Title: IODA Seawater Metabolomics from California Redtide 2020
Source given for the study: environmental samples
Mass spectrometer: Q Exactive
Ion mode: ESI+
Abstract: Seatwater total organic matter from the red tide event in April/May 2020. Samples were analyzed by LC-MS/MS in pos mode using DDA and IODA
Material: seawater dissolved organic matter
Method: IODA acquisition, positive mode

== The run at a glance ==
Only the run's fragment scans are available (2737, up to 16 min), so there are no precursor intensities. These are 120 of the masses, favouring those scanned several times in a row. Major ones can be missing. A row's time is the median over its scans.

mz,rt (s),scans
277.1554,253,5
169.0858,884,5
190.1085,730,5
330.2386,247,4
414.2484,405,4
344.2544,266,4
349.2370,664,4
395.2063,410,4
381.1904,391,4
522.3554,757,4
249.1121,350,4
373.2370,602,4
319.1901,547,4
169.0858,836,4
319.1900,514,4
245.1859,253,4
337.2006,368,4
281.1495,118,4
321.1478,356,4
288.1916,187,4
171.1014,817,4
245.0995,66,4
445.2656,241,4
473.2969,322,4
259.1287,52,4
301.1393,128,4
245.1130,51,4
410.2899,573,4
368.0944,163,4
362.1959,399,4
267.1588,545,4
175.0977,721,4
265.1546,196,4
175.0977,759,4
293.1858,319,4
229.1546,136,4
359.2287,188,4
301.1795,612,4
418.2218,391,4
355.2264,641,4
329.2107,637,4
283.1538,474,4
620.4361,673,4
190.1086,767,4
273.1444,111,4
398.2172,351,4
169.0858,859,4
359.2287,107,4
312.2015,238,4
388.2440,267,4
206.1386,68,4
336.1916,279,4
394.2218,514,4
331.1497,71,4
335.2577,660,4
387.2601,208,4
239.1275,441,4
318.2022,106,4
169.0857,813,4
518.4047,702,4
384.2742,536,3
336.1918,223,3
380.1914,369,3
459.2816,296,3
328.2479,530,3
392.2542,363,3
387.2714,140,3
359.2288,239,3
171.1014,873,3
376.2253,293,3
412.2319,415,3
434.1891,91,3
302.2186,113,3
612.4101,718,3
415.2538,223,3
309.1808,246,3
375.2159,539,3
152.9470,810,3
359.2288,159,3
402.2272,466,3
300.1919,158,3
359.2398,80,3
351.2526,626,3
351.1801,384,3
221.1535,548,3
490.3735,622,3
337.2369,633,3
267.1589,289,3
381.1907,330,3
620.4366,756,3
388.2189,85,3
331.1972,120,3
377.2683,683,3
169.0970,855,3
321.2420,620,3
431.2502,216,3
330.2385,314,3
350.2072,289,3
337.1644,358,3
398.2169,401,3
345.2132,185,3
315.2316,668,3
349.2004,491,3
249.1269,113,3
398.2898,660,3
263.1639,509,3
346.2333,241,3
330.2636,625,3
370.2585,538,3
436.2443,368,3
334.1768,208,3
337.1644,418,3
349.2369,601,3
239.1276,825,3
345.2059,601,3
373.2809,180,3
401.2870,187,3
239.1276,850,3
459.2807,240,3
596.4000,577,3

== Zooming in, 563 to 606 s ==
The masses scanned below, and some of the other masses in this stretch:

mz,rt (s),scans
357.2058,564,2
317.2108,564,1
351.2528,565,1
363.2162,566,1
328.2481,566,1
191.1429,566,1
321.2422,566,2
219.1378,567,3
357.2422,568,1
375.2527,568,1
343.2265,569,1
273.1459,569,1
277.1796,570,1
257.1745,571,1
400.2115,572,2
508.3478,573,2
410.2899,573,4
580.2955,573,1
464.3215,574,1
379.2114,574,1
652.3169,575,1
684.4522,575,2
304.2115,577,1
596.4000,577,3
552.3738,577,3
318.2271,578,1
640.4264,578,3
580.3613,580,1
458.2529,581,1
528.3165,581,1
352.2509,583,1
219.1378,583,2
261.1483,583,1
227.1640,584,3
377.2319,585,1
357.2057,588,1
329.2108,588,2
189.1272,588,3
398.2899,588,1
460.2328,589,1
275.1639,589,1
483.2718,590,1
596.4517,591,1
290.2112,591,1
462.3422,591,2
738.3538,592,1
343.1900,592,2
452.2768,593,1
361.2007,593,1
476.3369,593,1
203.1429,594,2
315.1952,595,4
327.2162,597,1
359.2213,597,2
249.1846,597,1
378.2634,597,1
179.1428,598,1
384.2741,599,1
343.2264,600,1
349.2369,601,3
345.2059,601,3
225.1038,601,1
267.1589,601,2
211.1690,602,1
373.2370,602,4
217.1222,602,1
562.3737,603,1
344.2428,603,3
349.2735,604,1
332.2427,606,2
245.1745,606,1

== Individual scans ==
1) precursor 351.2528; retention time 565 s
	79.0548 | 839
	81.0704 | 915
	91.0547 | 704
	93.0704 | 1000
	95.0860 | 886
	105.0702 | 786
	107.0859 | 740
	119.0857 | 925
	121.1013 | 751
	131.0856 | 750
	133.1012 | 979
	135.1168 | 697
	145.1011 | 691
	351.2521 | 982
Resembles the [M+H]+ spectrum of Corticosterone (CC12CCC(=O)C=C1CCC1C2C(O)CC2(C)C(C(=O)CO)CCC12, m/z 347.2217); the precursor differs by +H4. 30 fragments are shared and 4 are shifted. Formula C21H34O4, [M+H]+. Suggests four more hydrogens. The link is tentative.
Peak formulas, by exact mass:
79.0548: C6H7+
81.0704: C6H9+
91.0547: C7H7+
93.0704: C7H9+
95.0860: C7H11+
105.0702: C8H9+
107.0859: C8H11+
119.0857: C9H11+
135.1168: C10H15+
351.2521: C21H35O4+ (precursor)

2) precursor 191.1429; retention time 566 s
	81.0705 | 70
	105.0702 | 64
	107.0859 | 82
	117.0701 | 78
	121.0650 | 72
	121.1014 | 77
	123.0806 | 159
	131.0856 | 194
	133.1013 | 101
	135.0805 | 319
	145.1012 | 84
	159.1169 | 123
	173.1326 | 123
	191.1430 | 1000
Ion formula C13H19O+; adduct and structure open. Confidence 1.00.
Peak formulas, by exact mass:
81.0705: C6H9+ (loss of C7H10O)
105.0702: C8H9+ (loss of C5H10O)
107.0859: C8H11+ (loss of C5H8O)
117.0701: C9H9+ (loss of C4H10O)
121.0650: C8H9O+ (loss of C5H10)
159.1169: C12H15+ (loss of CH4O)
173.1326: C13H17+ (loss of H2O)
191.1430: C13H19O+ (precursor)

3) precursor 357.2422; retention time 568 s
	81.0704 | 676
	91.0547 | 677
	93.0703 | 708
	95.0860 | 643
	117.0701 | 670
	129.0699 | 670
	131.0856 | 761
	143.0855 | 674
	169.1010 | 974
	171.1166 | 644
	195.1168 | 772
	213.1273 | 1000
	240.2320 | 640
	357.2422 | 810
Ion formula C23H33O3+; adduct and structure open. Confidence 1.00.
Peak formulas, by exact mass:
81.0704: C6H9+
91.0547: C7H7+
93.0703: C7H9+
95.0860: C7H11+
117.0701: C9H9+
129.0699: C10H9+
143.0855: C11H11+
169.1010: C13H13+ (loss of C10H20O3)
171.1166: C13H15+ (loss of C10H18O3)
195.1168: C15H15+ (loss of C8H18O3)
213.1273: C15H17O+ (loss of C8H16O2)
357.2422: C23H33O3+ (precursor)

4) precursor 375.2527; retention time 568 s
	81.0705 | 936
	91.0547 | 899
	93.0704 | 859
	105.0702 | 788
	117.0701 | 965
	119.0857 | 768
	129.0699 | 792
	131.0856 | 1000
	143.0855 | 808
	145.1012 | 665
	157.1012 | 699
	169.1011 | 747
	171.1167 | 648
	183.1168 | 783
Ion C23H35O4+, likely [M+H]+ of C23H34O4; structure open. Confidence 0.95.
Peak formulas, by exact mass:
81.0705: C6H9+
91.0547: C7H7+
93.0704: C7H9+
105.0702: C8H9+
117.0701: C9H9+
119.0857: C9H11+
129.0699: C10H9+
143.0855: C11H11+
157.1012: C12H13+
169.1011: C13H13+
171.1167: C13H15+
183.1168: C14H15+ (loss of C9H20O4)

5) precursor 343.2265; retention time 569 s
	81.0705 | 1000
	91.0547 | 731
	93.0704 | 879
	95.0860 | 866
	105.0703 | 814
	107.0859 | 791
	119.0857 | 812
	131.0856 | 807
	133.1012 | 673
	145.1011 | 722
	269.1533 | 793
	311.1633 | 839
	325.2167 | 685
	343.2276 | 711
Ion formula C22H31O3+; adduct and structure open. Confidence 1.00.
Peak formulas, by exact mass:
81.0705: C6H9+
91.0547: C7H7+
93.0704: C7H9+
95.0860: C7H11+
105.0703: C8H9+
107.0859: C8H11+
119.0857: C9H11+
269.1533: C18H21O2+ (loss of C4H10O)
325.2167: C22H29O2+ (loss of H2O)
343.2276: C22H31O3+ (precursor)

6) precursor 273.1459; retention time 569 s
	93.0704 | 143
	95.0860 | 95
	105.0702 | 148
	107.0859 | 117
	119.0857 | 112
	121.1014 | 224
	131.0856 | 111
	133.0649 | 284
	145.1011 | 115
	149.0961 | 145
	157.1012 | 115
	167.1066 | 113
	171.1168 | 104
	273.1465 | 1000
Ion C15H22NaO3+, likely [M+Na]+ of C15H22O3; structure open. Confidence 0.96.
Peak formulas, by exact mass:
93.0704: C7H9+ (loss of C8H13NaO3)
95.0860: C7H11+ (loss of C8H11NaO3)
105.0702: C8H9+ (loss of C7H13NaO3)
107.0859: C8H11+ (loss of C7H11NaO3)
119.0857: C9H11+ (loss of C6H11NaO3)
133.0649: C9H9O+ (loss of C6H13NaO2)
149.0961: C10H13O+ (loss of C5H9NaO2)
157.1012: C12H13+
167.1066: C10H15O2+ (loss of C5H7NaO)
171.1168: C13H15+
273.1465: C15H22NaO3+ (precursor)

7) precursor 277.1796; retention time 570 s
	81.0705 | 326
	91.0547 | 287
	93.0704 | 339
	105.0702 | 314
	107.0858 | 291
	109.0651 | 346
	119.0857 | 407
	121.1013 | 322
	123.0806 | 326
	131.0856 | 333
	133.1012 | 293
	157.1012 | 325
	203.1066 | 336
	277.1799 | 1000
Ion formula C17H25O3+; adduct and structure open. Confidence 1.00.
Peak formulas, by exact mass:
81.0705: C6H9+ (loss of C11H16O3)
91.0547: C7H7+ (loss of C10H18O3)
93.0704: C7H9+ (loss of C10H16O3)
105.0702: C8H9+ (loss of C9H16O3)
107.0858: C8H11+ (loss of C9H14O3)
109.0651: C7H9O+ (loss of C10H16O2)
119.0857: C9H11+ (loss of C8H14O3)
157.1012: C12H13+ (loss of C5H12O3)
203.1066: C13H15O2+ (loss of C4H10O)
277.1799: C17H25O3+ (precursor)

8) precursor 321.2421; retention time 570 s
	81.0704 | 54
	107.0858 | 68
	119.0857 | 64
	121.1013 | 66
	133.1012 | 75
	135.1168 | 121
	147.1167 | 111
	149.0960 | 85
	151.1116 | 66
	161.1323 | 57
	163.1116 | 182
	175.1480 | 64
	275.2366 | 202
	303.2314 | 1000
Ion C20H33O3+, likely [M+H]+ of C20H32O3; structure open. Confidence 0.90.
Peak formulas, by exact mass:
81.0704: C6H9+
107.0858: C8H11+
119.0857: C9H11+
135.1168: C10H15+ (loss of C10H18O3)
147.1167: C11H15+ (loss of C9H18O3)
149.0960: C10H13O+ (loss of C10H20O2)
151.1116: C10H15O+ (loss of C10H18O2)
161.1323: C12H17+ (loss of C8H16O3)
163.1116: C11H15O+ (loss of C9H18O2)
175.1480: C13H19+ (loss of C7H14O3)
275.2366: C19H31O+ (loss of CH2O2)
303.2314: C20H31O2+ (loss of H2O)
Candidates for C20H32O3 [M+H]+, with the chance of each:
12,15-Epoxy-13,14-dimethyloctadeca-12,14,16-trienoic acid, CC=Cc1oc(CCCCCCCCCCC(=O)O)c(C)c1C 0.37
6-Oxocativic acid, CC1=CC(=O)C2C(C)(C)CCCC2(C)C1CCC(C)CC(=O)O 0.06
other 0.57

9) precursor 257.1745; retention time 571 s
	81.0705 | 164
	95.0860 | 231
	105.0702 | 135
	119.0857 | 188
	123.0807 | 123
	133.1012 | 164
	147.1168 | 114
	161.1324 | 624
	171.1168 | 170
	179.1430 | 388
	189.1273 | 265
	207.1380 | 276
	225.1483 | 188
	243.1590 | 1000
Ion formula C14H25O4+; adduct and structure open. Confidence 1.00.
Peak formulas, by exact mass:
81.0705: C6H9+ (loss of C8H16O4)
95.0860: C7H11+ (loss of C7H14O4)
105.0702: C8H9+
119.0857: C9H11+
147.1168: C11H15+
161.1324: C12H17+
171.1168: C13H15+
179.1430: C12H19O+ (loss of C2H6O3)
189.1273: C13H17O+
207.1380: C13H19O2+
225.1483: C13H21O3+ (loss of CH4O)
243.1590: C13H23O4+ (loss of CH2)

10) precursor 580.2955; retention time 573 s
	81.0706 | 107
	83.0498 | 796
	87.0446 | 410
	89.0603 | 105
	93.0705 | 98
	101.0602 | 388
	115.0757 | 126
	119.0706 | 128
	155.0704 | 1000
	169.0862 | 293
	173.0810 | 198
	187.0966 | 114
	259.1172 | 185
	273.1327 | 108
Ion C26H46NO13+, likely [M+NH4]+ of C26H42O13; structure open. Confidence 0.99.
Peak formulas, by exact mass:
81.0706: C6H9+
83.0498: C5H7O+
87.0446: C4H7O2+
89.0603: C4H9O2+
93.0705: C7H9+
101.0602: C5H9O2+
115.0757: C6H11O2+
119.0706: C5H11O3+
155.0704: C8H11O3+
169.0862: C9H13O3+
173.0810: C8H13O4+
187.0966: C9H15O4+
259.1172: C12H19O6+
273.1327: C13H21O6+

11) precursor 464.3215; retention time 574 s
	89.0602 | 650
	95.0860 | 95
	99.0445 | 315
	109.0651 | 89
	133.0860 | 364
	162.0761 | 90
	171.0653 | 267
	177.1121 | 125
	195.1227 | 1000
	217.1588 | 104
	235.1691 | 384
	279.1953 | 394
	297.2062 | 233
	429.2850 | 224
Ion C23H46NO8+, likely [M+NH4]+ of C23H42O8; structure open. Confidence 0.95.
Peak formulas, by exact mass:
89.0602: C4H9O2+
95.0860: C7H11+
99.0445: C5H7O2+
109.0651: C7H9O+
162.0761: C6H12NO4+
171.0653: C8H11O4+
177.1121: C8H17O4+
195.1227: C8H19O5+
217.1588: C15H21O+
235.1691: C15H23O2+
429.2850: C23H41O7+ (loss of H2O + NH3)

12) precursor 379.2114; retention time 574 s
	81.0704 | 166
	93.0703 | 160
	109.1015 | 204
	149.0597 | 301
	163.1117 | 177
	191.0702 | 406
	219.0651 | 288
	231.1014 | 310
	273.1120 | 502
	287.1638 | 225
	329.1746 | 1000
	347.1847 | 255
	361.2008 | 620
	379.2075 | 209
Ion formula C21H31O6+; adduct and structure open. Confidence 1.00.
Peak formulas, by exact mass:
81.0704: C6H9+
93.0703: C7H9+
109.1015: C8H13+
149.0597: C9H9O2+
163.1117: C11H15O+
191.0702: C11H11O3+ (loss of C10H20O3)
219.0651: C12H11O4+ (loss of C9H20O2)
231.1014: C14H15O3+ (loss of C7H16O3)
287.1638: C18H23O3+ (loss of C3H8O3)
329.1746: C20H25O4+
347.1847: C20H27O5+ (loss of CH4O)
361.2008: C21H29O5+ (loss of H2O)
379.2075: C21H31O6+ (precursor)

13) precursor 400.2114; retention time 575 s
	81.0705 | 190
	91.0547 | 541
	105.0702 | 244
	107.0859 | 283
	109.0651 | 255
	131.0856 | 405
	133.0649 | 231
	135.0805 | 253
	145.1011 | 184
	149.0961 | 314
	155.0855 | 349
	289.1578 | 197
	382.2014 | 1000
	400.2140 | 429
Ion formula C23H30NO5+; adduct and structure open. Confidence 0.99.
Peak formulas, by exact mass:
81.0705: C6H9+
91.0547: C7H7+
105.0702: C8H9+
107.0859: C8H11+
109.0651: C7H9O+
133.0649: C9H9O+
149.0961: C10H13O+
155.0855: C12H11+
382.2014: C23H28NO4+ (loss of H2O)
400.2140: C23H30NO5+ (precursor)

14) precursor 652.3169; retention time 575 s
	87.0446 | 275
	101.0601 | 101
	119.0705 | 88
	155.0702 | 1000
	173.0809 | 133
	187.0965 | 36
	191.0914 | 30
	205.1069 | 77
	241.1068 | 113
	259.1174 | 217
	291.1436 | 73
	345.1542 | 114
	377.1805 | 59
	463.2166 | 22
Ion C29H50NO15+, likely [M+NH4]+ of C29H46O15; structure open. Confidence 0.93. Likely class: Carboxylic acids and derivatives.
Peak formulas, by exact mass:
87.0446: C4H7O2+
101.0601: C5H9O2+
119.0705: C5H11O3+
155.0702: C8H11O3+
173.0809: C8H13O4+
205.1069: C9H17O5+
241.1068: C12H17O5+
259.1174: C12H19O6+
291.1436: C13H23O7+
345.1542: C16H25O8+
377.1805: C17H29O9+
Candidates for C29H46O15 [M+NH4]+, with the chance of each:
COC(=O)CC(C)OC(=O)CC(C)OC(=O)CC(C)OC(=O)CC(C)OC(=O)CC(C)OC(=O)CC(C)OC(=O)CC(C)O (in silico) 0.15
other 0.85

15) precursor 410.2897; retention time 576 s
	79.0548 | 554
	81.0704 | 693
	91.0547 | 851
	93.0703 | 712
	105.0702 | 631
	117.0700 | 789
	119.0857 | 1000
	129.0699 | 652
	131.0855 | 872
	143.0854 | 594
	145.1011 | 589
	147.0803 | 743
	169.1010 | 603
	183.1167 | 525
Ion formula C23H40NO5+; adduct and structure open. Confidence 1.00.
Peak formulas, by exact mass:
79.0548: C6H7+
81.0704: C6H9+
91.0547: C7H7+
93.0703: C7H9+
105.0702: C8H9+
117.0700: C9H9+
119.0857: C9H11+
129.0699: C10H9+
143.0854: C11H11+
147.0803: C10H11O+
169.1010: C13H13+
183.1167: C14H15+

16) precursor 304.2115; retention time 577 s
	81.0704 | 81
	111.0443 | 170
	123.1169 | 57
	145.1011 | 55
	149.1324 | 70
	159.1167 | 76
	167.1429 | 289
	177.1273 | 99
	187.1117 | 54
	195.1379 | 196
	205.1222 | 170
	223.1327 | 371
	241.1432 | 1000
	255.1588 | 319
Ion formula C15H30NO5+; adduct and structure open. Confidence 1.00.
Peak formulas, by exact mass:
81.0704: C6H9+
111.0443: C6H7O2+
123.1169: C9H15+ (loss of C6H15NO5)
149.1324: C11H17+
159.1167: C12H15+
167.1429: C11H19O+ (loss of C4H11NO4)
177.1273: C12H17O+
187.1117: C13H15O+
195.1379: C12H19O2+
205.1222: C13H17O2+
223.1327: C13H19O3+
241.1432: C13H21O4+
255.1588: C14H23O4+

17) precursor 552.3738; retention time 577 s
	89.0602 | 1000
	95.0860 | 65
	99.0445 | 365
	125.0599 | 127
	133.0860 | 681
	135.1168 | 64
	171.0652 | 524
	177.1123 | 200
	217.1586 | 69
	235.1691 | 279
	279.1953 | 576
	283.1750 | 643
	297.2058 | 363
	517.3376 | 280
Ion C27H54NO10+, likely [M+NH4]+ of C27H50O10; structure open. Confidence 0.93.
Peak formulas, by exact mass:
89.0602: C4H9O2+
95.0860: C7H11+
99.0445: C5H7O2+
125.0599: C7H9O2+
135.1168: C10H15+
171.0652: C8H11O4+
177.1123: C8H17O4+
217.1586: C15H21O+
235.1691: C15H23O2+
279.1953: C17H27O3+
283.1750: C12H27O7+
297.2058: C17H29O4+
517.3376: C27H49O9+ (loss of H2O + NH3)

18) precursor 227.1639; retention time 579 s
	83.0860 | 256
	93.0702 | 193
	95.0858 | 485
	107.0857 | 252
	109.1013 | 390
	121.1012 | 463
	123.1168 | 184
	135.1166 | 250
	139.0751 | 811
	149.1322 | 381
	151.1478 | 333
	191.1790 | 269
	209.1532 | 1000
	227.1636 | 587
Ion formula C13H23O3+; adduct and structure open. Confidence 1.00.
Peak formulas, by exact mass:
83.0860: C6H11+ (loss of C7H12O3)
93.0702: C7H9+ (loss of C6H14O3)
95.0858: C7H11+ (loss of C6H12O3)
107.0857: C8H11+ (loss of C5H12O3)
109.1013: C8H13+ (loss of C5H10O3)
123.1168: C9H15+ (loss of C4H8O3)
135.1166: C10H15+ (loss of C3H8O3)
139.0751: C8H11O2+ (loss of C5H12O)
149.1322: C11H17+ (loss of C2H6O3)
151.1478: C11H19+ (loss of C2H4O3)
209.1532: C13H21O2+ (loss of H2O)
227.1636: C13H23O3+ (precursor)

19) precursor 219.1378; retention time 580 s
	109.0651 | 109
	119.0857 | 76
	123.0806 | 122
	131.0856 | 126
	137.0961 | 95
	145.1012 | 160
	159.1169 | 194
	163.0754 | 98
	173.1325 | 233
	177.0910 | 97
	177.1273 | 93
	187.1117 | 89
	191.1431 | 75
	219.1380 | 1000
Ion formula C14H19O2+; adduct and structure open. Confidence 1.00.
Peak formulas, by exact mass:
109.0651: C7H9O+ (loss of C7H10O)
119.0857: C9H11+ (loss of C5H8O2)
137.0961: C9H13O+ (loss of C5H6O)
159.1169: C12H15+ (loss of C2H4O2)
163.0754: C10H11O2+ (loss of C4H8)
173.1325: C13H17+ (loss of CH2O2)
177.0910: C11H13O2+ (loss of C3H6)
177.1273: C12H17O+ (loss of C2H2O)
187.1117: C13H15O+ (loss of CH4O)
191.1431: C13H19O+ (loss of CO)
219.1380: C14H19O2+ (precursor)

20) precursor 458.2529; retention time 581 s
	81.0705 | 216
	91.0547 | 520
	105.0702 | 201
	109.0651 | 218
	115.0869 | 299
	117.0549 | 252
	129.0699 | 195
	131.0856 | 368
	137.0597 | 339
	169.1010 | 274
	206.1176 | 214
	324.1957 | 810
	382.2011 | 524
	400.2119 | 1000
Ion formula C26H36NO6+; adduct and structure open. Confidence 0.93.
Peak formulas, by exact mass:
81.0705: C6H9+
91.0547: C7H7+
105.0702: C8H9+
109.0651: C7H9O+
117.0549: C5H9O3+
129.0699: C10H9+
137.0597: C8H9O2+
169.1010: C13H13+
206.1176: C12H16NO2+
324.1957: C21H26NO2+ (loss of C5H10O4)
382.2011: C23H28NO4+ (loss of C3H8O2)
400.2119: C23H30NO5+ (loss of C3H6O)

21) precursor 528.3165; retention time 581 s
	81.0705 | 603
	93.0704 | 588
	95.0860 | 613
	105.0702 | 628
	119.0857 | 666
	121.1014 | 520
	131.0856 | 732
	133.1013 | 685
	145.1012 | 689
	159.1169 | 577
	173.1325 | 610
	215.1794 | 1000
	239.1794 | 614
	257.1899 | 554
Tentative composition C27H46NO9+. Confidence 0.60.
Peak formulas, by exact mass:
81.0705: C6H9+
93.0704: C7H9+
95.0860: C7H11+
105.0702: C8H9+
119.0857: C9H11+
159.1169: C12H15+
173.1325: C13H17+
215.1794: C16H23+
239.1794: C18H23+
257.1899: C18H25O+

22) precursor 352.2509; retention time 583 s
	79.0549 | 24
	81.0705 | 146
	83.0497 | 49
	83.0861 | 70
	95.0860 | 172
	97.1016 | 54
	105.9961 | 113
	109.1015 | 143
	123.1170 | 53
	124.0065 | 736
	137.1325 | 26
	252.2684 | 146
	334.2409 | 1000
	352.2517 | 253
Ion C17H38NO4S+, likely [M+H]+ of C17H37NO4S; structure open. Confidence 0.98. Likely class: Organic sulfonic acids and derivatives.
Peak formulas, by exact mass:
81.0705: C6H9+
83.0497: C5H7O+
83.0861: C6H11+
95.0860: C7H11+
97.1016: C7H13+
105.9961: C2H4NO2S+
109.1015: C8H13+
123.1170: C9H15+
124.0065: C2H6NO3S+
252.2684: C17H34N+
334.2409: C17H36NO3S+ (loss of H2O)
352.2517: C17H38NO4S+ (precursor)

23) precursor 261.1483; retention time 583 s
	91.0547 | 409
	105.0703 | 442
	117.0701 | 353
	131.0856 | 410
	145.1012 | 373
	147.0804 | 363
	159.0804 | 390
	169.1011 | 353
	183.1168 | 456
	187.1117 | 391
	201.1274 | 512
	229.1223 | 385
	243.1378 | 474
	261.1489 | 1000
Ion formula C16H21O3+; adduct and structure open. Confidence 1.00.
Peak formulas, by exact mass:
91.0547: C7H7+ (loss of C9H14O3)
105.0703: C8H9+ (loss of C8H12O3)
117.0701: C9H9+ (loss of C7H12O3)
147.0804: C10H11O+ (loss of C6H10O2)
159.0804: C11H11O+ (loss of C5H10O2)
169.1011: C13H13+ (loss of C3H8O3)
183.1168: C14H15+ (loss of C2H6O3)
187.1117: C13H15O+ (loss of C3H6O2)
201.1274: C14H17O+ (loss of C2H4O2)
229.1223: C15H17O2+ (loss of CH4O)
243.1378: C16H19O2+ (loss of H2O)
261.1489: C16H21O3+ (precursor)

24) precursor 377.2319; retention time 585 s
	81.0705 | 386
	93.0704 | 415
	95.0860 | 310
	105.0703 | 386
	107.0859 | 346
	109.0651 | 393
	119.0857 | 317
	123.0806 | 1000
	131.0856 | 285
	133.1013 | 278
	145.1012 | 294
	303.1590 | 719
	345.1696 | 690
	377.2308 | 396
Ion C22H33O5+, likely [M+H]+ of C22H32O5; structure open. Confidence 0.84.
Peak formulas, by exact mass:
81.0705: C6H9+
93.0704: C7H9+
95.0860: C7H11+
105.0703: C8H9+
107.0859: C8H11+
109.0651: C7H9O+
119.0857: C9H11+
303.1590: C18H23O4+ (loss of C4H10O)
377.2308: C22H33O5+ (precursor)

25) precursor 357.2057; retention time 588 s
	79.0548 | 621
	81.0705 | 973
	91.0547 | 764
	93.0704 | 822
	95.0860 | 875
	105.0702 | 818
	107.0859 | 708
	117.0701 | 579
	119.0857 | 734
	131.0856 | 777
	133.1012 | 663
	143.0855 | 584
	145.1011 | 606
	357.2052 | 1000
Ion formula C22H29O4+; adduct and structure open. Confidence 1.00.
Peak formulas, by exact mass:
79.0548: C6H7+
81.0705: C6H9+
91.0547: C7H7+
93.0704: C7H9+
95.0860: C7H11+
105.0702: C8H9+
107.0859: C8H11+
117.0701: C9H9+
119.0857: C9H11+
143.0855: C11H11+
357.2052: C22H29O4+ (precursor)

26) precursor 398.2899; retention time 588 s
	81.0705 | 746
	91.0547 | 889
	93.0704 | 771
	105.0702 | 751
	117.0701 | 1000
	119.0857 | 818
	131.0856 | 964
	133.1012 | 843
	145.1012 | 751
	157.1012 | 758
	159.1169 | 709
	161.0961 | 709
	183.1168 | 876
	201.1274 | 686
Ion formula C22H40NO5+; adduct and structure open. Confidence 1.00.
Peak formulas, by exact mass:
81.0705: C6H9+
91.0547: C7H7+
93.0704: C7H9+
105.0702: C8H9+
117.0701: C9H9+
119.0857: C9H11+
157.1012: C12H13+
159.1169: C12H15+
161.0961: C11H13O+
183.1168: C14H15+
201.1274: C14H17O+

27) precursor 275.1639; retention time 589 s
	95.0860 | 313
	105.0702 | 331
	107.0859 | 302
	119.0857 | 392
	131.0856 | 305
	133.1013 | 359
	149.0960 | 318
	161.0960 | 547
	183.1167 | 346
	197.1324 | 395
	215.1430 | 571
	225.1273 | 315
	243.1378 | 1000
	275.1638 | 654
Ion formula C17H23O3+; adduct and structure open. Confidence 0.99.
Peak formulas, by exact mass:
95.0860: C7H11+ (loss of C10H12O3)
105.0702: C8H9+ (loss of C9H14O3)
107.0859: C8H11+ (loss of C9H12O3)
119.0857: C9H11+ (loss of C8H12O3)
149.0960: C10H13O+ (loss of C7H10O2)
161.0960: C11H13O+ (loss of C6H10O2)
183.1167: C14H15+ (loss of C3H8O3)
197.1324: C15H17+ (loss of C2H6O3)
215.1430: C15H19O+ (loss of C2H4O2)
225.1273: C16H17O+
243.1378: C16H19O2+ (loss of CH4O)
275.1638: C17H23O3+ (precursor)

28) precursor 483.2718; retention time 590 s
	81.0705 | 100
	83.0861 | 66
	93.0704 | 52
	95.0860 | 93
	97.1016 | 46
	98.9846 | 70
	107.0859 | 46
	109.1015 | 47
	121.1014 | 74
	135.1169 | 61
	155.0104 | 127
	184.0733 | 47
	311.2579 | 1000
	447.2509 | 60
Ion C22H44O9P+, likely [M+H]+ of C22H43O9P; structure open. Confidence 0.98. Likely class: Glycerophospholipids.
Peak formulas, by exact mass:
81.0705: C6H9+
83.0861: C6H11+
93.0704: C7H9+
95.0860: C7H11+
97.1016: C7H13+
98.9846: H4O4P+
107.0859: C8H11+
109.1015: C8H13+
135.1169: C10H15+
155.0104: C3H8O5P+
311.2579: C19H35O3+ (loss of C3H9O6P)
447.2509: C22H40O7P+ (loss of 2 H2O)

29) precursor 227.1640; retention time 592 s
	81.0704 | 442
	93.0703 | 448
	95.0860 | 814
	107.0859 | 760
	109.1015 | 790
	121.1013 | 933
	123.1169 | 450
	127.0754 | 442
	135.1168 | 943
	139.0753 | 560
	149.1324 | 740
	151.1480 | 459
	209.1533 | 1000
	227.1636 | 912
Ion formula C13H23O3+; adduct and structure open. Confidence 1.00.
Peak formulas, by exact mass:
81.0704: C6H9+ (loss of C7H14O3)
93.0703: C7H9+ (loss of C6H14O3)
95.0860: C7H11+ (loss of C6H12O3)
107.0859: C8H11+ (loss of C5H12O3)
109.1015: C8H13+ (loss of C5H10O3)
123.1169: C9H15+ (loss of C4H8O3)
127.0754: C7H11O2+ (loss of C6H12O)
135.1168: C10H15+ (loss of C3H8O3)
139.0753: C8H11O2+ (loss of C5H12O)
149.1324: C11H17+ (loss of C2H6O3)
151.1480: C11H19+ (loss of C2H4O3)
209.1533: C13H21O2+ (loss of H2O)
227.1636: C13H23O3+ (precursor)

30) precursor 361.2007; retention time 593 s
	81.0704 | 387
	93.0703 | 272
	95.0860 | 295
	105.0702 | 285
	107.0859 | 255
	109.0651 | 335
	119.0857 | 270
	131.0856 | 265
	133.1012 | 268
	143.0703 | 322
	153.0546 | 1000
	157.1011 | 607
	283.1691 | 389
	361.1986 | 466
Ion formula C21H29O5+; adduct and structure open. Confidence 1.00.
Peak formulas, by exact mass:
81.0704: C6H9+
93.0703: C7H9+
95.0860: C7H11+
105.0702: C8H9+
107.0859: C8H11+
109.0651: C7H9O+
119.0857: C9H11+
143.0703: C7H11O3+
153.0546: C8H9O3+
157.1011: C12H13+
283.1691: C19H23O2+ (loss of C2H6O3)
361.1986: C21H29O5+ (precursor)

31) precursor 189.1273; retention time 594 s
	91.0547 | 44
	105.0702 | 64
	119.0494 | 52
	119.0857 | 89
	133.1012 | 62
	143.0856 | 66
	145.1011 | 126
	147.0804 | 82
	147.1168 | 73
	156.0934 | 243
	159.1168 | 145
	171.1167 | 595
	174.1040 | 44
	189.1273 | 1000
Ion formula C13H17O+; adduct and structure open. Confidence 1.00.
Peak formulas, by exact mass:
91.0547: C7H7+ (loss of C6H10O)
105.0702: C8H9+ (loss of C5H8O)
119.0494: C8H7O+ (loss of C5H10)
119.0857: C9H11+ (loss of C4H6O)
143.0856: C11H11+ (loss of C2H6O)
147.0804: C10H11O+ (loss of C3H6)
147.1168: C11H15+ (loss of C2H2O)
156.0934: C12H12+•
159.1168: C12H15+ (loss of CH2O)
171.1167: C13H15+ (loss of H2O)
189.1273: C13H17O+ (precursor)

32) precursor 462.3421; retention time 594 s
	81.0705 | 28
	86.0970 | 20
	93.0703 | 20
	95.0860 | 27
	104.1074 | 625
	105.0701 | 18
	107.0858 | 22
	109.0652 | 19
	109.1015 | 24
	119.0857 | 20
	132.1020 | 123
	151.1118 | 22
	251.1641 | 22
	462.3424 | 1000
[M+H]+ of C24H47NO7; a weak lead is LDGCC 14:0, CCCCCCCCCCCCCC(=O)OCC(O)COC(OCC[N+](C)(C)C)C(=O)[O-] or something close to it. Confidence 0.65.
Peak formulas, by exact mass:
81.0705: C6H9+
95.0860: C7H11+
104.1074: C5H14NO+
132.1020: C6H14NO2+
462.3424: C24H48NO7+ (precursor)
Candidates for C24H47NO7 [M+H]+, with the chance of each:
LDGCC 14:0, CCCCCCCCCCCCCC(=O)OCC(O)COC(OCC[N+](C)(C)C)C(=O)[O-] 0.43
other 0.57

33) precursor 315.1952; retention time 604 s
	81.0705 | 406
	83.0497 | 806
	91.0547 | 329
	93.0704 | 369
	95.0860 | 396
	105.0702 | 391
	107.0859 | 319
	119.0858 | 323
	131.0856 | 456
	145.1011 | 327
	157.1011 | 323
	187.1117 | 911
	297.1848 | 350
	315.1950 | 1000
Ion formula C20H27O3+; adduct and structure open. Confidence 0.99.
Peak formulas, by exact mass:
81.0705: C6H9+
83.0497: C5H7O+
91.0547: C7H7+
93.0704: C7H9+
95.0860: C7H11+
105.0702: C8H9+
107.0859: C8H11+
119.0858: C9H11+ (loss of C11H16O3)
157.1011: C12H13+ (loss of C8H14O3)
187.1117: C13H15O+ (loss of C7H12O2)
297.1848: C20H25O2+ (loss of H2O)
315.1950: C20H27O3+ (precursor)

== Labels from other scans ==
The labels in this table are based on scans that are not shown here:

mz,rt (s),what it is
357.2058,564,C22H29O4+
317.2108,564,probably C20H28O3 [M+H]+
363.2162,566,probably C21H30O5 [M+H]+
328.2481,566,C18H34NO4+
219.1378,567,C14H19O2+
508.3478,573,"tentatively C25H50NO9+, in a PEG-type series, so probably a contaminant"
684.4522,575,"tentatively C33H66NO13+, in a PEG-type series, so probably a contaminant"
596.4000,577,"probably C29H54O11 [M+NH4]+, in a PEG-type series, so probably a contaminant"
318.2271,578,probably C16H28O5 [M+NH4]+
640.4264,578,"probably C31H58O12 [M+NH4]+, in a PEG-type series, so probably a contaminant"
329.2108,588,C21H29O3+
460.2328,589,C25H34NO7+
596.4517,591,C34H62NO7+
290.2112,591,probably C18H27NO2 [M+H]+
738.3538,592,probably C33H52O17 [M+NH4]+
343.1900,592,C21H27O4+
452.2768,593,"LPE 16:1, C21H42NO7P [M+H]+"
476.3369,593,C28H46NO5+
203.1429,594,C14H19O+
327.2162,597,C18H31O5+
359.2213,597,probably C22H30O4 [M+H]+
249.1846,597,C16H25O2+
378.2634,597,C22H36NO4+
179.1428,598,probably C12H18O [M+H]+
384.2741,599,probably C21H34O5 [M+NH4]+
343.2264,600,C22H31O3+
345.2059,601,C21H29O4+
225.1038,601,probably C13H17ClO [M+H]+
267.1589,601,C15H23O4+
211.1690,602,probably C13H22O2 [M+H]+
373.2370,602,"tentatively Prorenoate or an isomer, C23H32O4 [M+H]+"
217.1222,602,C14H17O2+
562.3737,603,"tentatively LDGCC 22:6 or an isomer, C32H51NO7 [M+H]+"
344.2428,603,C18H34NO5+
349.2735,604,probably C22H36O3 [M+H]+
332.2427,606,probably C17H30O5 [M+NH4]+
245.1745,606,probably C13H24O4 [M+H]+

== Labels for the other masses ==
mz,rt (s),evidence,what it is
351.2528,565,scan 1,probably C21H34O4 [M+H]+
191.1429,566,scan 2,C13H19O+
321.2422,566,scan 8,probably C20H32O3 [M+H]+
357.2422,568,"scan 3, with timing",probably [M+H-H2O]+ of the molecule that gives 375.2527 (C23H34O4)
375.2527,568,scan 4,probably C23H34O4 [M+H]+
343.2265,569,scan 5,C22H31O3+
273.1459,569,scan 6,probably C15H22O3 [M+Na]+
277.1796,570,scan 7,C17H25O3+
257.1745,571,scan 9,C14H25O4+
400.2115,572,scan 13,C23H30NO5+
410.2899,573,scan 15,C23H40NO5+
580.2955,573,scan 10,probably C26H42O13 [M+NH4]+
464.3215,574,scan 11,"probably C23H42O8 [M+NH4]+, in a PEG-type series, so probably a contaminant"
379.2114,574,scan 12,C21H31O6+
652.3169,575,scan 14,probably C29H46O15 [M+NH4]+
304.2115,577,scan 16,C15H30NO5+
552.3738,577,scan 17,"probably C27H50O10 [M+NH4]+, in a PEG-type series, so probably a contaminant"
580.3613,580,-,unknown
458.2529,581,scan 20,C26H36NO6+
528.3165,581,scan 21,tentatively C27H46NO9+
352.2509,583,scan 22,probably C17H37NO4S [M+H]+
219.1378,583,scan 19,C14H19O2+
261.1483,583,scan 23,C16H21O3+
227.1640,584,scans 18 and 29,C13H23O3+
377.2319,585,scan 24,probably C22H32O5 [M+H]+
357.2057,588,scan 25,C22H29O4+
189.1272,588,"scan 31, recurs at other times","C13H17O+ (perhaps background, or a peak's tail)"
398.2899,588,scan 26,C22H40NO5+
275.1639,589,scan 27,C17H23O3+
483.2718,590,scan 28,probably C22H43O9P [M+H]+
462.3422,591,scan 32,"tentatively LDGCC 14:0 or an isomer, C24H47NO7 [M+H]+"
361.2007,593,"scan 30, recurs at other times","C21H29O5+ (perhaps background, or a peak's tail)"
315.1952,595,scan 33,C20H27O3+
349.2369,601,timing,probably [M+H-H2O]+ of the molecule that gives 384.2741 (C21H34O5)

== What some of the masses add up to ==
- At 568 s, 2 masses probably come from one molecule, C23H34O4: 375.2527 [M+H]+ and 357.2422 [M+H-H2O]+.
- At 599 s, 2 masses probably come from one molecule, C21H34O5: 384.2741 [M+NH4]+ and 349.2369 [M+H-H2O]+.